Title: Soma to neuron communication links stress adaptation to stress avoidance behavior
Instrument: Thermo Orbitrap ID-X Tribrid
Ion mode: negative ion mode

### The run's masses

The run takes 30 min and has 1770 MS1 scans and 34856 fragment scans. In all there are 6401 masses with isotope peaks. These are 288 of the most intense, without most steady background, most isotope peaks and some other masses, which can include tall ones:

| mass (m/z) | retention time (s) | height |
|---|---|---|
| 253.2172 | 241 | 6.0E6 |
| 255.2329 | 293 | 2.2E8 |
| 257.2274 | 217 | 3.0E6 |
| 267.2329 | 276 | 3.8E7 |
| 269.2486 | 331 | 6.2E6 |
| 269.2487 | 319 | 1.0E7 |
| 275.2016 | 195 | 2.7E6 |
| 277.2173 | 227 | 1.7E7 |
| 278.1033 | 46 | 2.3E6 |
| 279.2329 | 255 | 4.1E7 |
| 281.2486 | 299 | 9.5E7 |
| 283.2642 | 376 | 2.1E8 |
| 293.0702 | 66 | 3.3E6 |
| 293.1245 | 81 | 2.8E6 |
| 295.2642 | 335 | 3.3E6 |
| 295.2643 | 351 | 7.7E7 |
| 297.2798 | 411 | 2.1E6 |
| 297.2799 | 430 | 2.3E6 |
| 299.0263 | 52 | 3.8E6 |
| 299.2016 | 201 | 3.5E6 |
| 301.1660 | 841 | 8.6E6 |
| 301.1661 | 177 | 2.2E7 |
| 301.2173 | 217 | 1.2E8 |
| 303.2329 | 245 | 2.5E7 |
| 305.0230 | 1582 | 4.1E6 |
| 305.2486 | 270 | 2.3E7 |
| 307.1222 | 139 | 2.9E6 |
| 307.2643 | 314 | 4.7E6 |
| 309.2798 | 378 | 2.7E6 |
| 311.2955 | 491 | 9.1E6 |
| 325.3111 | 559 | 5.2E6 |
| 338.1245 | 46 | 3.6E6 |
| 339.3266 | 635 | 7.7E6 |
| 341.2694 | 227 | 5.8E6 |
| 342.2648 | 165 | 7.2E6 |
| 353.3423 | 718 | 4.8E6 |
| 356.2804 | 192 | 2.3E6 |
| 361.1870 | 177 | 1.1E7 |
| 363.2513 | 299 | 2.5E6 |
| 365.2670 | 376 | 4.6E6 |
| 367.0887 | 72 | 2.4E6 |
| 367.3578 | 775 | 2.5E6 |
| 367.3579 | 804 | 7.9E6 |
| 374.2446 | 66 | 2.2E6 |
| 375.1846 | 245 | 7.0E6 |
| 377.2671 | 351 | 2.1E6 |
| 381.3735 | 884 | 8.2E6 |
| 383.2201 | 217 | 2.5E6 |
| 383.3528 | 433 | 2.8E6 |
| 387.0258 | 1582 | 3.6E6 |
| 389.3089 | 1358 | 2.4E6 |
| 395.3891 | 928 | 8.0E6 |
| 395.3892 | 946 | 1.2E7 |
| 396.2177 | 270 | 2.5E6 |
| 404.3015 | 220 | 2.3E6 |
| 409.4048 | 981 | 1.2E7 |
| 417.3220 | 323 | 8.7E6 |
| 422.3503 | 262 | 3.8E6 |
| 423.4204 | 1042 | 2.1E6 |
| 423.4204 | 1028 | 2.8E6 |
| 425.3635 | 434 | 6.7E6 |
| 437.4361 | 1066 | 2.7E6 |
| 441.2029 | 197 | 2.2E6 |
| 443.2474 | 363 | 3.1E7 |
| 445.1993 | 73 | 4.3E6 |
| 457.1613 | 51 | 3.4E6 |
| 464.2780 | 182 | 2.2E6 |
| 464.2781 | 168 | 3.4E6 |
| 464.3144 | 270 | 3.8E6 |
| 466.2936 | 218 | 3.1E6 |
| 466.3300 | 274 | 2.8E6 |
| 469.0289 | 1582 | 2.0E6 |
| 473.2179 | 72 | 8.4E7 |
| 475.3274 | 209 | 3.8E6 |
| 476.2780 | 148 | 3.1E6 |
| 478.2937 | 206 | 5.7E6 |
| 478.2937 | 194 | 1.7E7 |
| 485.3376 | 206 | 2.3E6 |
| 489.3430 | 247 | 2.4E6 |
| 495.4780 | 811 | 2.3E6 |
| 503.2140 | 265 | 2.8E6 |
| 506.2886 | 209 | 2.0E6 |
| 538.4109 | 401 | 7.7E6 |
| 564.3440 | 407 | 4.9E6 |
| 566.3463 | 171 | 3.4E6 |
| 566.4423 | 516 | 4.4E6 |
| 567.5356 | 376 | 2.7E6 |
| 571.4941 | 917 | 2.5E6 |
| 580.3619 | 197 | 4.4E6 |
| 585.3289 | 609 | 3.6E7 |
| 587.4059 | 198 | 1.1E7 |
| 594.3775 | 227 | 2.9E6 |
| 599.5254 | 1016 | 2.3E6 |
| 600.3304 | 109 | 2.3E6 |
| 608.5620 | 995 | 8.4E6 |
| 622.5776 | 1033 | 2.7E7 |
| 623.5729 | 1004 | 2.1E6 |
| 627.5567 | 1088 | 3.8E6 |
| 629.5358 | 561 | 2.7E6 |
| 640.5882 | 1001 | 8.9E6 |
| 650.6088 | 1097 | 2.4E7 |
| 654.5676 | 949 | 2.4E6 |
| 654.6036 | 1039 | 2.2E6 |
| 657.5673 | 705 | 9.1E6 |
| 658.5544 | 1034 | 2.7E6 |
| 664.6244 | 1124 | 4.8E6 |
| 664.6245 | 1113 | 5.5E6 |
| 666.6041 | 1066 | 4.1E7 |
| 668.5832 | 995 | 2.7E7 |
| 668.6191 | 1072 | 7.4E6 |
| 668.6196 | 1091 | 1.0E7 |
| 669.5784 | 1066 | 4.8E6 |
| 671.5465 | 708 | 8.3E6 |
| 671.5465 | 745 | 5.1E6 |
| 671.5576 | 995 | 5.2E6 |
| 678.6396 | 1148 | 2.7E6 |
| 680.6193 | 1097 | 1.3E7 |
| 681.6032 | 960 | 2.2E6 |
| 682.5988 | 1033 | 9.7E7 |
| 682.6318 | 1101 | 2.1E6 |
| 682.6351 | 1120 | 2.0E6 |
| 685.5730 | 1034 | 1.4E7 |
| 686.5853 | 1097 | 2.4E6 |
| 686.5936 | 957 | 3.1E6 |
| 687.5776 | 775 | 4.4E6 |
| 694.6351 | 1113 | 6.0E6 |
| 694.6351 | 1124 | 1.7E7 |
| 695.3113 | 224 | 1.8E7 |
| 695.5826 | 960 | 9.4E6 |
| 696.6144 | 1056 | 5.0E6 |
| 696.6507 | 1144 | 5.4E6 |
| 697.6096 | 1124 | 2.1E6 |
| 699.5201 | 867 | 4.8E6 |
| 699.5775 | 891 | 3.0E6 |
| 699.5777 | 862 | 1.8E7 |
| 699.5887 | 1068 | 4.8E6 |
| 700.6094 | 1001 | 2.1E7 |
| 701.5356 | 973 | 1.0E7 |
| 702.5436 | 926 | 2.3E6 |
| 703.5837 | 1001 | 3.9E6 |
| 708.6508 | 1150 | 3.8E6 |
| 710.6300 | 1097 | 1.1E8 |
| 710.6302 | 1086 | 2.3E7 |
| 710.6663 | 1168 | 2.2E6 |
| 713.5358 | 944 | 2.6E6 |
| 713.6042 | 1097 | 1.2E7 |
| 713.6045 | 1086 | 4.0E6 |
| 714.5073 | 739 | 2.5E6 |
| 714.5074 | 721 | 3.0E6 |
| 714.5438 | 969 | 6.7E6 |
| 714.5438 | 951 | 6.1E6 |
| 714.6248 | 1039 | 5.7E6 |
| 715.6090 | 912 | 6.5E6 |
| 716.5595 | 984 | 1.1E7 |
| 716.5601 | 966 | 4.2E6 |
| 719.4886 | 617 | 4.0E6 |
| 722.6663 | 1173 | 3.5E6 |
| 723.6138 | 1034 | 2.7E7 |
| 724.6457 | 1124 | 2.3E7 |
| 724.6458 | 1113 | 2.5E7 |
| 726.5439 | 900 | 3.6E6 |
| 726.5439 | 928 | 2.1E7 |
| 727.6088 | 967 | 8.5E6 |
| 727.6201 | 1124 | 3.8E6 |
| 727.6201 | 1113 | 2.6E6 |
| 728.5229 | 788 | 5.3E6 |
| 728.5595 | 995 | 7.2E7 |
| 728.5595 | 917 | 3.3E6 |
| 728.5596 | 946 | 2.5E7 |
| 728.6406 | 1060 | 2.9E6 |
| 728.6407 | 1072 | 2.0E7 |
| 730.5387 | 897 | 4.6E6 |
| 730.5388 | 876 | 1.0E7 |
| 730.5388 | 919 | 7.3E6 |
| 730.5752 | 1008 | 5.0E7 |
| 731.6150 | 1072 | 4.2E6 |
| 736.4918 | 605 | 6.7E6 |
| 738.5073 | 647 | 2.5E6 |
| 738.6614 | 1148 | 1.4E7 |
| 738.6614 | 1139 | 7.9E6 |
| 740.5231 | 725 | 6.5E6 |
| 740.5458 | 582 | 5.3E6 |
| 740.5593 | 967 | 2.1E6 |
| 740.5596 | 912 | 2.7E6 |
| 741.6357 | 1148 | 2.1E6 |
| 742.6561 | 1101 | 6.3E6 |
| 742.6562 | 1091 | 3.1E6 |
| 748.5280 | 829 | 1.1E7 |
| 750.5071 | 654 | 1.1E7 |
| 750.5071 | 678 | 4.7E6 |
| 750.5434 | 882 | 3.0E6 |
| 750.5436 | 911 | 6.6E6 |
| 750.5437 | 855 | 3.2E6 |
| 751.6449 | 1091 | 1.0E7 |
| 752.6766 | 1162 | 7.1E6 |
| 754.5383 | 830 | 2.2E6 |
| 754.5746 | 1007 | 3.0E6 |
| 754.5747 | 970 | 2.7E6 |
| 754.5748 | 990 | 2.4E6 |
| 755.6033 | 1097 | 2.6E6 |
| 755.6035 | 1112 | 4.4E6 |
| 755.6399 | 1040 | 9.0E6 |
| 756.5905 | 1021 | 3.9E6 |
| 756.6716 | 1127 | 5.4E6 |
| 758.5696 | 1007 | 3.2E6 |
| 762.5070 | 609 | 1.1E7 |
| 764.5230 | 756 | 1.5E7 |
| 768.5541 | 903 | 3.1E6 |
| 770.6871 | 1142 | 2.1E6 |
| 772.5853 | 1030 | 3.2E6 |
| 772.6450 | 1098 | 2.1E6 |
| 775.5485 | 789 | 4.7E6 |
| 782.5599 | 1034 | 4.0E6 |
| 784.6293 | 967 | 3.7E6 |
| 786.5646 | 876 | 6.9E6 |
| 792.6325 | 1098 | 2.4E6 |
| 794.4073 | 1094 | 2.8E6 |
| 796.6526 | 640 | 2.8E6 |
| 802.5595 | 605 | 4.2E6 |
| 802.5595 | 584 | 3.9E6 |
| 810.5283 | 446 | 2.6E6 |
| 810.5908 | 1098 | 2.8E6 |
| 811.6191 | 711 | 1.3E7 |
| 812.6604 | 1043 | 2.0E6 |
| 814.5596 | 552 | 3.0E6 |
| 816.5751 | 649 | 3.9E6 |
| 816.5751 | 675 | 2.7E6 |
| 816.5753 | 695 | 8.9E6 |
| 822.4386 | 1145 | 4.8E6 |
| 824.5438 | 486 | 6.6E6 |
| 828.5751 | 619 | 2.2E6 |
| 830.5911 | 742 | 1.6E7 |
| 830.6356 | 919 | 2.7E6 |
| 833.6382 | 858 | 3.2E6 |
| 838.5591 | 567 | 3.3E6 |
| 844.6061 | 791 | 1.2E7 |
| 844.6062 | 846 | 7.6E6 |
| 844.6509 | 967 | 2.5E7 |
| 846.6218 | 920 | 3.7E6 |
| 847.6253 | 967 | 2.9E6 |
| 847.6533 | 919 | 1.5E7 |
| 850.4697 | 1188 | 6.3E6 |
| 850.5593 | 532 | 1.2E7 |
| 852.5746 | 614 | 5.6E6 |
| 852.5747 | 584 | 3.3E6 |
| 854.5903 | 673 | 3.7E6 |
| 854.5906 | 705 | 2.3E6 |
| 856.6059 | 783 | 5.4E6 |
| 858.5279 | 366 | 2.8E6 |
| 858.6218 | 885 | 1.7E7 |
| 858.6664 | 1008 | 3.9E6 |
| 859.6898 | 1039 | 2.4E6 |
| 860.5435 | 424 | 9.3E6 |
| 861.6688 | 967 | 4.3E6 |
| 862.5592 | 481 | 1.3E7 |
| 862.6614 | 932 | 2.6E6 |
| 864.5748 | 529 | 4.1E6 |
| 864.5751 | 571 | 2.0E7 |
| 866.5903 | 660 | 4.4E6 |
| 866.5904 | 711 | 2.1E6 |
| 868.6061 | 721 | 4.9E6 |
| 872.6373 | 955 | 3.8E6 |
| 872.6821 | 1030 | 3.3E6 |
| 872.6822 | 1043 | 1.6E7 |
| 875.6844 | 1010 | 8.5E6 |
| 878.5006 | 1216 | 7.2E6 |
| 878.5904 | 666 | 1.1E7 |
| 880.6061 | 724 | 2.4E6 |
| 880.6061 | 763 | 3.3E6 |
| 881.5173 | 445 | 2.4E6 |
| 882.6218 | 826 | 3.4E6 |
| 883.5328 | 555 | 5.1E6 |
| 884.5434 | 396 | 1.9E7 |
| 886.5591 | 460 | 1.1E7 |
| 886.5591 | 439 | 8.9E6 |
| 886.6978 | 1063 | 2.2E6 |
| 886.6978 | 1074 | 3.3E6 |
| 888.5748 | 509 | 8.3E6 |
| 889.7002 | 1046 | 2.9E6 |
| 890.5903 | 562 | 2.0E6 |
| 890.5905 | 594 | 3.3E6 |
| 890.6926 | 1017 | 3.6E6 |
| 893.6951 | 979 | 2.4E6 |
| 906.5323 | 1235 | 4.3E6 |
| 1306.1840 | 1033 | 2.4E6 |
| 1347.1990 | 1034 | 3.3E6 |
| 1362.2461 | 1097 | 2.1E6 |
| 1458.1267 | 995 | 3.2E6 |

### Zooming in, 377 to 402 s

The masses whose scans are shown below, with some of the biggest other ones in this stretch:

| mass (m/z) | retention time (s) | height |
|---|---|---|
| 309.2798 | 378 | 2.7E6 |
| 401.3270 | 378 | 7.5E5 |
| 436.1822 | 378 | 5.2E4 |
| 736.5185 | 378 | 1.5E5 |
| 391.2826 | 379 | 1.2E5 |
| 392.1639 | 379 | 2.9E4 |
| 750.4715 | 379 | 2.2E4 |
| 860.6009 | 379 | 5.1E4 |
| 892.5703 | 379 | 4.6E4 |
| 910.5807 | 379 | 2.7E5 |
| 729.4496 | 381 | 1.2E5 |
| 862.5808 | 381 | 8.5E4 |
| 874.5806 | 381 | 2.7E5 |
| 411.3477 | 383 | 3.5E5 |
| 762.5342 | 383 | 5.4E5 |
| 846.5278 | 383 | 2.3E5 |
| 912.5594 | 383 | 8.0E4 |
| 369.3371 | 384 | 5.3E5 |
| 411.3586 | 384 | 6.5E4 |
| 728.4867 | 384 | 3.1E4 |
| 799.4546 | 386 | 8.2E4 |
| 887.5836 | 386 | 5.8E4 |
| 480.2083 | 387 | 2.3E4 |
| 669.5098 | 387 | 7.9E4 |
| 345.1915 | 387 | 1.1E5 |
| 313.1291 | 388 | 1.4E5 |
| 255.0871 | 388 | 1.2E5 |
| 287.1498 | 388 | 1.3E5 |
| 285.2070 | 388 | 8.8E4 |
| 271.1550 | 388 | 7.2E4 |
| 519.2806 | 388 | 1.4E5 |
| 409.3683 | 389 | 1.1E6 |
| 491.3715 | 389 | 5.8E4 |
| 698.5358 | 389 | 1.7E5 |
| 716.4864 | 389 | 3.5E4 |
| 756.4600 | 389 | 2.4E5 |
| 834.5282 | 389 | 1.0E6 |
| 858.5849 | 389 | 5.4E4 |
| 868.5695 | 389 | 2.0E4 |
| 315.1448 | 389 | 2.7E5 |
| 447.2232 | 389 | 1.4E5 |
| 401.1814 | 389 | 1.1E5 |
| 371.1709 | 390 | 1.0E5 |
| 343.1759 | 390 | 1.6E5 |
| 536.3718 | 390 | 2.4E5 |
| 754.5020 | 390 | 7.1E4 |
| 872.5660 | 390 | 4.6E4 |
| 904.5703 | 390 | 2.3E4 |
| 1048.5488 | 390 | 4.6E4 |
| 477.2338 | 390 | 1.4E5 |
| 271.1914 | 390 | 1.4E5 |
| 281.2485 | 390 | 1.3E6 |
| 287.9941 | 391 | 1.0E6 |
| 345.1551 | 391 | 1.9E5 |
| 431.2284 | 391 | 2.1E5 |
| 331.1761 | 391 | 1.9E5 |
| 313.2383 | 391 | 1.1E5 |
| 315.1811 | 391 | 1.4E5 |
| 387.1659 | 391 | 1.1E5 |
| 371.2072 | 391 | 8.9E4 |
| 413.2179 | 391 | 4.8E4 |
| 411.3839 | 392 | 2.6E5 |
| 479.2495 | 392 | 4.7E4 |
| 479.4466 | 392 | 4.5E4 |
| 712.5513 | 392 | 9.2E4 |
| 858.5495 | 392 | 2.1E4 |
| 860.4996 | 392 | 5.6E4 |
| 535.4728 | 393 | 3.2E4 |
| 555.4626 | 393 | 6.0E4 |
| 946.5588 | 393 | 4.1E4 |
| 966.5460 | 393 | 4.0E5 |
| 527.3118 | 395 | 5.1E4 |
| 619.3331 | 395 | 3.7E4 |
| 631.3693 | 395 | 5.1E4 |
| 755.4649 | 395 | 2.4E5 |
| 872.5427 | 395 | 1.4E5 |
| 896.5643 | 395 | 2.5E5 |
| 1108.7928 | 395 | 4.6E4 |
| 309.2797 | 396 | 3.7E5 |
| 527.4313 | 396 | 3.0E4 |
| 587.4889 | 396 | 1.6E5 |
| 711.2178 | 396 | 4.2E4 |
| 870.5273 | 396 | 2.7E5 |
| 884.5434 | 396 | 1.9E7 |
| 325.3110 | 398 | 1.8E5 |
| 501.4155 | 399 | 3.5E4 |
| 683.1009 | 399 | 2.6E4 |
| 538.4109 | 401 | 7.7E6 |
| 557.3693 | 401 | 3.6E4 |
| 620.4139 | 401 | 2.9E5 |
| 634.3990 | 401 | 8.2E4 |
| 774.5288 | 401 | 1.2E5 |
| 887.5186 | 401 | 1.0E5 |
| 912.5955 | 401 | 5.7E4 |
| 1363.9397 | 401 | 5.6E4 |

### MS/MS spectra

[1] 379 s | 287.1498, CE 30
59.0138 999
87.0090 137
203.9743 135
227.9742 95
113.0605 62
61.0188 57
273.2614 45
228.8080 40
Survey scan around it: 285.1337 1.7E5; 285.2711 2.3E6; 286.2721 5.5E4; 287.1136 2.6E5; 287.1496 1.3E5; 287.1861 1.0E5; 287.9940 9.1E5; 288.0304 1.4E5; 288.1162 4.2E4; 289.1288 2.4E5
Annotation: Tentative composition C14H23O6-. (p = 0.57) The spectrum may be mixed.
Peaks: 59.0138: C2H3O2-; 87.0090: C3H3O3-; 113.0605: C6H9O2-

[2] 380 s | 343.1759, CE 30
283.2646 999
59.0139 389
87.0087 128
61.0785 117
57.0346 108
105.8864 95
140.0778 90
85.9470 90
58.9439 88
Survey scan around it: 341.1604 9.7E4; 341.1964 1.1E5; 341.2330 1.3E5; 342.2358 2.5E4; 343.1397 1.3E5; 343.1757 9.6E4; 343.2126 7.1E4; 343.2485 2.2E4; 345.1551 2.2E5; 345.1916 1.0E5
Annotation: Ion formula C17H27O7-; adduct and structure open. This scan alone may not settle the call. Some main peaks are unassigned, so the spectrum may be mixed. The spectrum may be mixed.

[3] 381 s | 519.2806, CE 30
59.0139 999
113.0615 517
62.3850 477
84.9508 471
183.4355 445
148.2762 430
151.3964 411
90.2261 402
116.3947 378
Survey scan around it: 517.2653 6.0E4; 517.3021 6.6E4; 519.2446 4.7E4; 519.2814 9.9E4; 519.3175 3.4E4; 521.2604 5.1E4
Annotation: Tentative composition C25H43O11-. This scan alone may not settle the call. Some main peaks are unassigned, so the spectrum may be mixed.

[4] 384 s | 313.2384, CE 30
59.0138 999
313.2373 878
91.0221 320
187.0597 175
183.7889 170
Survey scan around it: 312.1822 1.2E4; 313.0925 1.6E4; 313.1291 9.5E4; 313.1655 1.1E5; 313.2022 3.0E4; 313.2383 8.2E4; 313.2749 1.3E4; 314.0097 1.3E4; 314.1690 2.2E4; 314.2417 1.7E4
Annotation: Ion formula C18H33O4-; adduct and structure open. (p = 0.91).
Peaks: 59.0138: C2H3O2-; 313.2373: C18H33O4- precursor

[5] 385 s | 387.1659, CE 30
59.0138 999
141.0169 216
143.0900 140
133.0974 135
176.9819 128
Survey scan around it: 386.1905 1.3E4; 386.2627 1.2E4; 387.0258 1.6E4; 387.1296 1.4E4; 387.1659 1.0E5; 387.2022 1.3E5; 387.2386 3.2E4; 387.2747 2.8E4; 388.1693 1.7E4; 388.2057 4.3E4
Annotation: Tentative composition C18H27O9-. (p = 0.76) The spectrum may be mixed.
Peaks: 59.0138: C2H3O2-

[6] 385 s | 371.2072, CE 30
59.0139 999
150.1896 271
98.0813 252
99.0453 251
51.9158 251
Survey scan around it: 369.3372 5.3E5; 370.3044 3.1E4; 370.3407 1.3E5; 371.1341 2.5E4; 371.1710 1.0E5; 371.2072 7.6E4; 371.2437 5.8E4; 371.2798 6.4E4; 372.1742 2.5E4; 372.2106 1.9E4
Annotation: Ion formula C19H31O7-; adduct and structure open. (p = 0.96).
Peaks: 59.0139: C2H3O2-; 99.0453: C5H7O2-

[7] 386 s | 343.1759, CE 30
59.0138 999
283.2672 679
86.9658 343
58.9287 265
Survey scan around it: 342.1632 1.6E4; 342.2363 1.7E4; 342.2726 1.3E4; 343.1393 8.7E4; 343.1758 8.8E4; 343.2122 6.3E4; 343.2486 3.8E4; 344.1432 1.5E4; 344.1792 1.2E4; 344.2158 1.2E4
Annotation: Tentative composition C17H27O7-. The spectrum may be mixed.

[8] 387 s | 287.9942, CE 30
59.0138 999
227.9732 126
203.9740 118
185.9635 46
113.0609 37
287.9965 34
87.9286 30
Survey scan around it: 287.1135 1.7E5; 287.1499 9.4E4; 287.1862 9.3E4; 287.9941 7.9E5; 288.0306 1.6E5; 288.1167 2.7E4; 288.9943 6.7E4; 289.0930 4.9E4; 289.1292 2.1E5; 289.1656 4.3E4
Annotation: Losses from the precursor: C2H4O2 to 227.9732. Tentative formulas, best first: C10H8Cl2N3O3-, score 0.12; C6H11NO8PS-, score 0.08. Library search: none.

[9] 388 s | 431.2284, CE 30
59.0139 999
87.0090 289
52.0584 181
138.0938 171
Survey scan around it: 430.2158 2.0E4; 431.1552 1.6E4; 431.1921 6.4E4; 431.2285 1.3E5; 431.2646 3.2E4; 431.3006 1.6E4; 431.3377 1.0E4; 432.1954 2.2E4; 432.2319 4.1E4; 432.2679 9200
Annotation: Tentative composition C21H35O9-. (p = 0.54) The spectrum may be mixed.
Peaks: 59.0139: C2H3O2-; 87.0090: C3H3O3-

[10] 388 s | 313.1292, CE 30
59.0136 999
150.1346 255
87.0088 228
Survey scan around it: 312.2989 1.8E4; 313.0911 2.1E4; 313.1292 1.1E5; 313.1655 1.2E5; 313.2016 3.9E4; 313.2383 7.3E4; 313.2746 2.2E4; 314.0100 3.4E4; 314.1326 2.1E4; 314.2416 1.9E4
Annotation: Tentative composition C15H21O7-. (p = 0.85) The spectrum may be mixed.
Peaks: 59.0136: C2H3O2-; 87.0088: C3H3O3-

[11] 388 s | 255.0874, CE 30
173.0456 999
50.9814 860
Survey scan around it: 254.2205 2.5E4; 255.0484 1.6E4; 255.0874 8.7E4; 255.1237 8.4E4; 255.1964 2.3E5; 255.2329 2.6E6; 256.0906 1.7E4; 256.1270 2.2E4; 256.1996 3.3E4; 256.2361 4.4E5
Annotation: Ion formula C12H15O6-; adduct and structure open. This scan alone may not settle the call. (p = 0.92) The spectrum may be mixed.
Peaks: 173.0456: C7H9O5-

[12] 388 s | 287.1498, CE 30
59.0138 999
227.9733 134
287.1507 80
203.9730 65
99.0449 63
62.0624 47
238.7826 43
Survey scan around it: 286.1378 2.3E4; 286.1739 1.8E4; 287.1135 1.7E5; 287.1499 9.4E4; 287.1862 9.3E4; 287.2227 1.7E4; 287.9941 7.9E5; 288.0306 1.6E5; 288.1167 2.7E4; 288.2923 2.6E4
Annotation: Tentative composition C14H23O6-. (p = 0.57) The spectrum may be mixed.
Peaks: 59.0138: C2H3O2-; 99.0449: C5H7O2-; 287.1507: C14H23O6- precursor

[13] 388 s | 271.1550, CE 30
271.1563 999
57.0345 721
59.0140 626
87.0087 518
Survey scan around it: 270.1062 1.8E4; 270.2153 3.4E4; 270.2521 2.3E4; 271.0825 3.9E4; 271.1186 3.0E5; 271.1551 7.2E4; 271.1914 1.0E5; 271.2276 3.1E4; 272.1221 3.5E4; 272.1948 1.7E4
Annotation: Tentative composition C14H23O5-. (p = 0.62) The spectrum may be mixed.
Peaks: 57.0345: C3H5O-; 59.0140: C2H3O2-; 87.0087: C3H3O3-; 271.1563: C14H23O5- precursor

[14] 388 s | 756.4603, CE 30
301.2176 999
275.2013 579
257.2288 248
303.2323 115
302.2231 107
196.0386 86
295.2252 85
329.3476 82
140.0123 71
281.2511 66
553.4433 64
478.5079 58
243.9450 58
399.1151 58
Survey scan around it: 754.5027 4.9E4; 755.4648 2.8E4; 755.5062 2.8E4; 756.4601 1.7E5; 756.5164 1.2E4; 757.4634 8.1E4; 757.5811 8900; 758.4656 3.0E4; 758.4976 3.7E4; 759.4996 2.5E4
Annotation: phosphatidylethanolamine; PE 18:4_20:5; C43H68NO8P; [M-H]-.
Peaks: 140.0123: C2H7NO4P-; 196.0386: C5H11NO5P-; 275.2013: C18H27O2-; 301.2176: C20H29O2-; 303.2323: C20H31O2-; 399.1151: C25H20O3P-

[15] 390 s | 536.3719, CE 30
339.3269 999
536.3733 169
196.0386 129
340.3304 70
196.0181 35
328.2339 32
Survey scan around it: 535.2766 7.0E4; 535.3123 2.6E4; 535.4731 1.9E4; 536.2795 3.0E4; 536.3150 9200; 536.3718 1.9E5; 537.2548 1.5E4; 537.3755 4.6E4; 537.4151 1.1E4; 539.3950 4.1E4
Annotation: Fragments are those of a lysophosphatidylethanolamine. Mass fits LPE 22:0, C27H56NO7P, as [M-H]-. Branching and the place of the chain on the backbone are not determined.
Peaks: 196.0386: C5H11NO5P-; 339.3269: C22H43O2-; 536.3733: C27H55NO7P- precursor

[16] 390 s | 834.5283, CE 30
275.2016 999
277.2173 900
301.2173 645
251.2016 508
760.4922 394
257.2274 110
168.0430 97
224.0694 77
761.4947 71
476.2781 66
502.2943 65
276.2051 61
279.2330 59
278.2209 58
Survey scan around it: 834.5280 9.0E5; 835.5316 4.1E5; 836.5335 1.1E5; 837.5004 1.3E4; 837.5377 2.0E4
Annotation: phosphatidylcholine; PC 36:7; C44H74NO8P; [M+CH3COO]-.
Peaks: 168.0430: C4H11NO4P-; 224.0694: C7H15NO5P-; 251.2016: C16H27O2-; 257.2274: C19H29-; 275.2016: C18H27O2-; 277.2173: C18H29O2-; 279.2330: C18H31O2-; 301.2173: C20H29O2-; 476.2781: C23H43NO7P-; 502.2943: C25H45NO7P-; 760.4922: C43H71NO8P-

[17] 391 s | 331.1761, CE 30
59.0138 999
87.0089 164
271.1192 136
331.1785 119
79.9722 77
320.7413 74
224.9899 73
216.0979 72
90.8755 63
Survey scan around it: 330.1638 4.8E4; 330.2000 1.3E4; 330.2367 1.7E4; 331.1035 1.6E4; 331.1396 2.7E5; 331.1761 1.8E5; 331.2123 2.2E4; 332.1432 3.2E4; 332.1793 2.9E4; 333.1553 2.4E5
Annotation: Ion formula C16H27O7-; adduct and structure open. (p = 0.98).
Peaks: 59.0138: C2H3O2-; 87.0089: C3H3O3-; 271.1192: C13H19O6-; 331.1785: C16H27O7- precursor

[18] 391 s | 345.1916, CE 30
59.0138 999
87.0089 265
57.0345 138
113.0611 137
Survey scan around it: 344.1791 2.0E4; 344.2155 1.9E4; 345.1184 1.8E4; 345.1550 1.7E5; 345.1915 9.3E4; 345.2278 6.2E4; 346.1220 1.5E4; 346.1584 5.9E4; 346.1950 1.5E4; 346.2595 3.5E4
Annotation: Ion formula C17H29O7-; adduct and structure open. (p = 0.98).
Peaks: 57.0345: C3H5O-; 59.0138: C2H3O2-; 87.0089: C3H3O3-; 113.0611: C6H9O2-

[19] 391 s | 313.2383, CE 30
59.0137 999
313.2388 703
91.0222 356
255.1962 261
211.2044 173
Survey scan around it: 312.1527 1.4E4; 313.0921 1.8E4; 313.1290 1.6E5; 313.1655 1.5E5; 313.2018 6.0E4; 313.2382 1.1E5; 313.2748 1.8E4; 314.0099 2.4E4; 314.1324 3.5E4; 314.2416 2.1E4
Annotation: Ion formula C18H33O4-; adduct and structure open. (p = 0.97).
Peaks: 59.0137: C2H3O2-; 255.1962: C15H27O3-; 313.2388: C18H33O4- precursor

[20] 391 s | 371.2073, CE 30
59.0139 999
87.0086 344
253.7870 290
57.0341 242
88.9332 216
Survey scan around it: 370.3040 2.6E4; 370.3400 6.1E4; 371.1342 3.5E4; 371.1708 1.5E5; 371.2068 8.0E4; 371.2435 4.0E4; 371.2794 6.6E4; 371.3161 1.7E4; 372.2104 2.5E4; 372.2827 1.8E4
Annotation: Ion formula C19H31O7-; adduct and structure open. (p = 0.91).
Peaks: 57.0341: C3H5O-; 59.0139: C2H3O2-; 87.0086: C3H3O3-

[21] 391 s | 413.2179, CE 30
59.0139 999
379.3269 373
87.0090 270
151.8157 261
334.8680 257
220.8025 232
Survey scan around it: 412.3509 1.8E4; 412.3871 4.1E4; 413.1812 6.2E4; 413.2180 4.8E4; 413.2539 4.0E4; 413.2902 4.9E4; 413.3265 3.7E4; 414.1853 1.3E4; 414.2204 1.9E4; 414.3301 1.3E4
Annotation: Tentative composition C21H33O8-. (p = 0.59) The spectrum may be mixed.
Peaks: 59.0139: C2H3O2-; 87.0090: C3H3O3-

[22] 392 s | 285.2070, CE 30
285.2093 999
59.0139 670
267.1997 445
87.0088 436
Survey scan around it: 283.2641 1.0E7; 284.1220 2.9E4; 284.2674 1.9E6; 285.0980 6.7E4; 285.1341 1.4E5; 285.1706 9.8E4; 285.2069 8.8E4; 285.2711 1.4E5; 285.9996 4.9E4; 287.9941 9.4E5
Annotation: Ion formula C16H29O4-; adduct and structure open. (p = 1.00).
Peaks: 59.0139: C2H3O2-; 87.0088: C3H3O3-; 285.2093: C16H29O4- precursor

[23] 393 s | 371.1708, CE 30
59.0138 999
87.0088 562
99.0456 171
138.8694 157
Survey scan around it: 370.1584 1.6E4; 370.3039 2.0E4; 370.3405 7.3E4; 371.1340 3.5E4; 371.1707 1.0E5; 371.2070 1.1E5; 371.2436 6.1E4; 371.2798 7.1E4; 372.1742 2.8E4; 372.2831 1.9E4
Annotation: Ion formula C18H27O8-; adduct and structure open. (p = 0.98).
Peaks: 59.0138: C2H3O2-; 87.0088: C3H3O3-; 99.0456: C5H7O2-

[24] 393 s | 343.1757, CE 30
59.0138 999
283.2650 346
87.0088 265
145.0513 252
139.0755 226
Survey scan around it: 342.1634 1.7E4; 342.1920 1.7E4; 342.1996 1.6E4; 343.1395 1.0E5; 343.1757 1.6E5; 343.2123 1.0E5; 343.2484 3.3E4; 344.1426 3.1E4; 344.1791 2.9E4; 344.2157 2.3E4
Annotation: Ion formula C17H27O7-; adduct and structure open. (p = 0.94).
Peaks: 59.0138: C2H3O2-; 87.0088: C3H3O3-; 139.0755: C8H11O2-; 145.0513: C6H9O4-

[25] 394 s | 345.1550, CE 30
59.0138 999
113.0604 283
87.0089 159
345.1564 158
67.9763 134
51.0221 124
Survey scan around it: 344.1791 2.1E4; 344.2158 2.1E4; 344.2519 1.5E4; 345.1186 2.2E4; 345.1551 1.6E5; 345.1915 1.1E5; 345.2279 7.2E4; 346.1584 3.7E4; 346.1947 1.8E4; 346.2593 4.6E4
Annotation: Ion formula C16H25O8-; adduct and structure open. (p = 0.90).
Peaks: 59.0138: C2H3O2-; 87.0089: C3H3O3-; 113.0604: C6H9O2-; 345.1564: C16H25O8- precursor

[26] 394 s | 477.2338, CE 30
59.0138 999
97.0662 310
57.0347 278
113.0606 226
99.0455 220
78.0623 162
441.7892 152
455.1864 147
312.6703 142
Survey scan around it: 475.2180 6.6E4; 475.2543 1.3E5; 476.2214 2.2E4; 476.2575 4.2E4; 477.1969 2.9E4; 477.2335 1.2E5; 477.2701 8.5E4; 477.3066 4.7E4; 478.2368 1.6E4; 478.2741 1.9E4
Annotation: Tentative composition C22H37O11-. (p = 0.68) The spectrum may be mixed.
Peaks: 57.0347: C3H5O-; 59.0138: C2H3O2-; 97.0662: C6H9O-; 99.0455: C5H7O2-; 113.0606: C6H9O2-

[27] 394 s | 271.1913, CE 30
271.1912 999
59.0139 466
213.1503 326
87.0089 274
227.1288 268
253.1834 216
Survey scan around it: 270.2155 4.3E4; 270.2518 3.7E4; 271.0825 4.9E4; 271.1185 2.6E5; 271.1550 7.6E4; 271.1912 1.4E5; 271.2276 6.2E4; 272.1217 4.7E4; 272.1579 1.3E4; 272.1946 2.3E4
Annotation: Ion formula C15H27O4-; adduct and structure open. (p = 0.99).
Peaks: 59.0139: C2H3O2-; 87.0089: C3H3O3-; 213.1503: C12H21O3-; 227.1288: C12H19O4-; 271.1912: C15H27O4- precursor

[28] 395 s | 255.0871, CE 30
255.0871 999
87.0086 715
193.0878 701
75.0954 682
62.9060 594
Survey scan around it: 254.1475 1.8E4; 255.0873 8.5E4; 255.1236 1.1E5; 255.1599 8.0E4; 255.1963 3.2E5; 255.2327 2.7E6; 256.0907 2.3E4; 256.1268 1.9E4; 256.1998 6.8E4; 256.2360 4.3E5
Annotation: Ion formula C12H15O6-; adduct and structure open. (p = 0.91).
Peaks: 87.0086: C3H3O3-; 193.0878: C11H13O3-; 255.0871: C12H15O6- precursor

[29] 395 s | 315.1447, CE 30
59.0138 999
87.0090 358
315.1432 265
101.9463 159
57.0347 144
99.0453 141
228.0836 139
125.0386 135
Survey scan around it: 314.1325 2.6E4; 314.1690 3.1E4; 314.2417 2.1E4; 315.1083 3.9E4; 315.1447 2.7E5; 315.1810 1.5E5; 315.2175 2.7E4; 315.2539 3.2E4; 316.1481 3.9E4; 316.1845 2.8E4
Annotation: Tentative composition C15H23O7-. (p = 0.79).
Peaks: 57.0347: C3H5O-; 59.0138: C2H3O2-; 87.0090: C3H3O3-; 99.0453: C5H7O2-; 315.1432: C15H23O7- precursor

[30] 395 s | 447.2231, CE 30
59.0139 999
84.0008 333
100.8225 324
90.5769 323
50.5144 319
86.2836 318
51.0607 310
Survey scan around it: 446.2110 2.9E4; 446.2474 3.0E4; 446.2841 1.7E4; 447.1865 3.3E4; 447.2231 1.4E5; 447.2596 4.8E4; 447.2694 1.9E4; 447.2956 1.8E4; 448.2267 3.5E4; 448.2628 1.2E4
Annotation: Tentative composition C21H35O10-. Some main peaks are unassigned, so the spectrum may be mixed.

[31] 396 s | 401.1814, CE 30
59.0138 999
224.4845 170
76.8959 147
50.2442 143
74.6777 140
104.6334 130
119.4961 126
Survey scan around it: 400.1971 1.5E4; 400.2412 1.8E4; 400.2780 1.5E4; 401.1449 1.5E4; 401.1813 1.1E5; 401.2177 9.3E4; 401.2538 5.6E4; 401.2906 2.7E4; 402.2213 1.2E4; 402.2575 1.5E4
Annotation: Ion formula C19H29O9-; adduct and structure open. This scan alone may not settle the call. (p = 0.94) The spectrum may be mixed.
Peaks: 59.0138: C2H3O2-

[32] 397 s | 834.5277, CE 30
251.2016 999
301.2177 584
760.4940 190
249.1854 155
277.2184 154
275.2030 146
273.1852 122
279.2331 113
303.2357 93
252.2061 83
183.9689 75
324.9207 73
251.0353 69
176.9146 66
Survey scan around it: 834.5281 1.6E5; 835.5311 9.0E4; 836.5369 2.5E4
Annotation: The fragments point to phosphatidylcholine: PC 16:2_20:5, C44H74NO8P, [M+CH3COO]-.
Peaks: 249.1854: C16H25O2-; 251.2016: C16H27O2-; 273.1852: C18H25O2-; 279.2331: C18H31O2-; 301.2177: C20H29O2-; 760.4940: C43H71NO8P-

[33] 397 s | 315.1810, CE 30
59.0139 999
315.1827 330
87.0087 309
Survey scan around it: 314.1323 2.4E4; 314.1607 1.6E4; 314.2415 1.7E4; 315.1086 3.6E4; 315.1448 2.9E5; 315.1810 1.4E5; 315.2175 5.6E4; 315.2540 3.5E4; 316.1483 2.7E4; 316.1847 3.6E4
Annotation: Ion formula C16H27O6-; adduct and structure open. (p = 0.99).
Peaks: 59.0139: C2H3O2-; 87.0087: C3H3O3-; 315.1827: C16H27O6- precursor

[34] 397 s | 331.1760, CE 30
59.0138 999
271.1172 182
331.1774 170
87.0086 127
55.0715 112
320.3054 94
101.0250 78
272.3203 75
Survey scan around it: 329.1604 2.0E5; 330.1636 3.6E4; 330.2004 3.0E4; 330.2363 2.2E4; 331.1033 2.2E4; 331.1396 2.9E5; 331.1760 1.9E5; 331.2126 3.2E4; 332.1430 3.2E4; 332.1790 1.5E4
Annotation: Ion formula C16H27O7-; adduct and structure open. (p = 0.98).
Peaks: 59.0138: C2H3O2-; 87.0086: C3H3O3-; 101.0250: C4H5O3-; 331.1774: C16H27O7- precursor

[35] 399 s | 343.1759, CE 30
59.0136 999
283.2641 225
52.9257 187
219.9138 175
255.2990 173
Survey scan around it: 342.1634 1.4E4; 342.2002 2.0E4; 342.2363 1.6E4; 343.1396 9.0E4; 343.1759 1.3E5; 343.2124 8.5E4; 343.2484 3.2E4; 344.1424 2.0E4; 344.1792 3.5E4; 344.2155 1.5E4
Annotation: Ion formula C17H27O7-; adduct and structure open. (p = 0.91).
Peaks: 59.0136: C2H3O2-

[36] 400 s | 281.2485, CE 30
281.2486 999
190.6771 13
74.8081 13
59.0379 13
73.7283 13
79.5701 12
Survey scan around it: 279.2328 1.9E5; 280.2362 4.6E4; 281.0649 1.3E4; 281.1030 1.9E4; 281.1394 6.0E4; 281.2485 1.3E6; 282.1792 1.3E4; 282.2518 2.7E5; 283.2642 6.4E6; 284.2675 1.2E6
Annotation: Ion formula C18H33O2-; adduct and structure open. This scan alone may not settle the call.

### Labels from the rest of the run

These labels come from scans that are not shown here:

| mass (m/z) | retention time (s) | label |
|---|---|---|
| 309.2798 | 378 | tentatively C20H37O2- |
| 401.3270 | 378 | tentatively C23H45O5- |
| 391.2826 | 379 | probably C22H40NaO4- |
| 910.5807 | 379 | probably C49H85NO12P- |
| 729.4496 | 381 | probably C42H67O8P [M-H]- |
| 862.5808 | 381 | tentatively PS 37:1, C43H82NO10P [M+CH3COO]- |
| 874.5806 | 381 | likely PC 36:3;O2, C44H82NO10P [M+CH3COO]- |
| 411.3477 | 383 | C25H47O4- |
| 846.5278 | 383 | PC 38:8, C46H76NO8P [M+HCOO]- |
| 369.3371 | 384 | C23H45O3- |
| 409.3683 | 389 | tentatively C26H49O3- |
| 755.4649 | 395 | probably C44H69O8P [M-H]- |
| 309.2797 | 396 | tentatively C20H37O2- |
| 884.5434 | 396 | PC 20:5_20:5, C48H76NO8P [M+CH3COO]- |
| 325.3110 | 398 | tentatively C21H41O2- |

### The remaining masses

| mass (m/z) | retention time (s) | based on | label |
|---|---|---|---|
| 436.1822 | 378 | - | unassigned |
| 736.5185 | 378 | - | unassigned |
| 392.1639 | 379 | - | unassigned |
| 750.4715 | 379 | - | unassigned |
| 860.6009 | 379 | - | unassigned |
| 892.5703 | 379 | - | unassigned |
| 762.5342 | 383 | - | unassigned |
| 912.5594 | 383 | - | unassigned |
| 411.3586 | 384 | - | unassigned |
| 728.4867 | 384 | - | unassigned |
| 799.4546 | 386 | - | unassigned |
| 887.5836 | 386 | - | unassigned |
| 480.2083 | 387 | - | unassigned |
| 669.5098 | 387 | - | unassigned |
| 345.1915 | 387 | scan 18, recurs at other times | C17H29O7- (perhaps background, or a peak's tail) |
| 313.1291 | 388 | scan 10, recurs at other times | tentatively C15H21O7- (the spectrum may be mixed) (perhaps background, or a peak's tail) |
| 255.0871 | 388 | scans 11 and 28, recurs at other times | probably C12H15O6- (the spectrum may be mixed) (perhaps background, or a peak's tail) |
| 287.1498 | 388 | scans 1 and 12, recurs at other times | tentatively C14H23O6- (the spectrum may be mixed) (perhaps background, or a peak's tail) |
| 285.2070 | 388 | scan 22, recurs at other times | C16H29O4- (perhaps background, or a peak's tail) |
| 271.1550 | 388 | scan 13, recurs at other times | tentatively C14H23O5- (the spectrum may be mixed) (perhaps background, or a peak's tail) |
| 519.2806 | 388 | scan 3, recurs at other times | tentatively C25H43O11- (the spectrum may be mixed) (perhaps background, or a peak's tail) |
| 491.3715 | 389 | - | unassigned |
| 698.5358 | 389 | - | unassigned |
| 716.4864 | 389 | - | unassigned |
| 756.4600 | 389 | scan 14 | PE 18:4_20:5, C43H68NO8P [M-H]- |
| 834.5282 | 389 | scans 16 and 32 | PC 36:7, C44H74NO8P [M+CH3COO]- |
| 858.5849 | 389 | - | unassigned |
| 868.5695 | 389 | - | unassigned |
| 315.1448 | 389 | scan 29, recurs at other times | tentatively C15H23O7- (perhaps background, or a peak's tail) |
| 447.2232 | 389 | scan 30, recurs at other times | tentatively C21H35O10- (the spectrum may be mixed) (perhaps background, or a peak's tail) |
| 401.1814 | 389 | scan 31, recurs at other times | probably C19H29O9- (the spectrum may be mixed) (perhaps background, or a peak's tail) |
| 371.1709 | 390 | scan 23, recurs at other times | C18H27O8- (perhaps background, or a peak's tail) |
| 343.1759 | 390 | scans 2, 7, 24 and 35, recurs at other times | probably C17H27O7- (the spectrum may be mixed) (perhaps background, or a peak's tail) |
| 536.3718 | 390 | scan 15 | LPE 22:0, C27H56NO7P [M-H]- |
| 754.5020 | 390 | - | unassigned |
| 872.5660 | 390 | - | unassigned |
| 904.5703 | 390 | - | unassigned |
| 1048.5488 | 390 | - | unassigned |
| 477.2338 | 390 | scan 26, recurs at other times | tentatively C22H37O11- (the spectrum may be mixed) (perhaps background, or a peak's tail) |
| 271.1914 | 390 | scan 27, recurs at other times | C15H27O4- (perhaps background, or a peak's tail) |
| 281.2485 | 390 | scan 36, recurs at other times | probably C18H33O2- (perhaps background, or a peak's tail) |
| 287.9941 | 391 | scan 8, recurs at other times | unassigned (perhaps background, or a peak's tail) |
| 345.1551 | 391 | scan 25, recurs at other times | C16H25O8- (perhaps background, or a peak's tail) |
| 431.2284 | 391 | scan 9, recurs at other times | tentatively C21H35O9- (the spectrum may be mixed) (perhaps background, or a peak's tail) |
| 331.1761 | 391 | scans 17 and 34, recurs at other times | C16H27O7- (perhaps background, or a peak's tail) |
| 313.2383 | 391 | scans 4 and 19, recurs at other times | C18H33O4- (perhaps background, or a peak's tail) |
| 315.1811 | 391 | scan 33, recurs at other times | C16H27O6- (perhaps background, or a peak's tail) |
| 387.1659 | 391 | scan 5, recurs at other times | tentatively C18H27O9- (the spectrum may be mixed) (perhaps background, or a peak's tail) |
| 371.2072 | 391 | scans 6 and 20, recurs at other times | C19H31O7- (perhaps background, or a peak's tail) |
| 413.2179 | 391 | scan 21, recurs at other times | tentatively C21H33O8- (the spectrum may be mixed) (perhaps background, or a peak's tail) |
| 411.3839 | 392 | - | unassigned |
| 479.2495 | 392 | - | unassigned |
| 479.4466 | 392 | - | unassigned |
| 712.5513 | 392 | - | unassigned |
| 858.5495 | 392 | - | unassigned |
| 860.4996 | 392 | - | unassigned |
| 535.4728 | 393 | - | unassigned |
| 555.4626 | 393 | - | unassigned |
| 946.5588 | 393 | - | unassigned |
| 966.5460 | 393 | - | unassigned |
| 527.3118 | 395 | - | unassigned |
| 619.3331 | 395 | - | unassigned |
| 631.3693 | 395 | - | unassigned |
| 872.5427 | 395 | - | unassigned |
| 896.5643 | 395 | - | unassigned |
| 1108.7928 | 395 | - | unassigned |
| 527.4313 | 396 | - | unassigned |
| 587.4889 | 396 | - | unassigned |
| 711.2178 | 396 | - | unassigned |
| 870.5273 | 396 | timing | probably [M+HCOO]- of the molecule that gives 884.5434 (PC 20:5_20:5) |
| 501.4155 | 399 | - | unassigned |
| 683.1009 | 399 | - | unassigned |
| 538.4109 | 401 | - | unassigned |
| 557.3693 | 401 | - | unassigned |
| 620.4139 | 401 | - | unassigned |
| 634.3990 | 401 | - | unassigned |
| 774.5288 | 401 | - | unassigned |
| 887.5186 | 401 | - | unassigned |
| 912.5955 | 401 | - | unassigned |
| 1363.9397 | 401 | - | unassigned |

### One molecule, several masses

- At 396 s, 2 masses probably come from one molecule, PC 20:5_20:5 (C48H76NO8P): 884.5434 [M+CH3COO]- and 870.5273 [M+HCOO]-.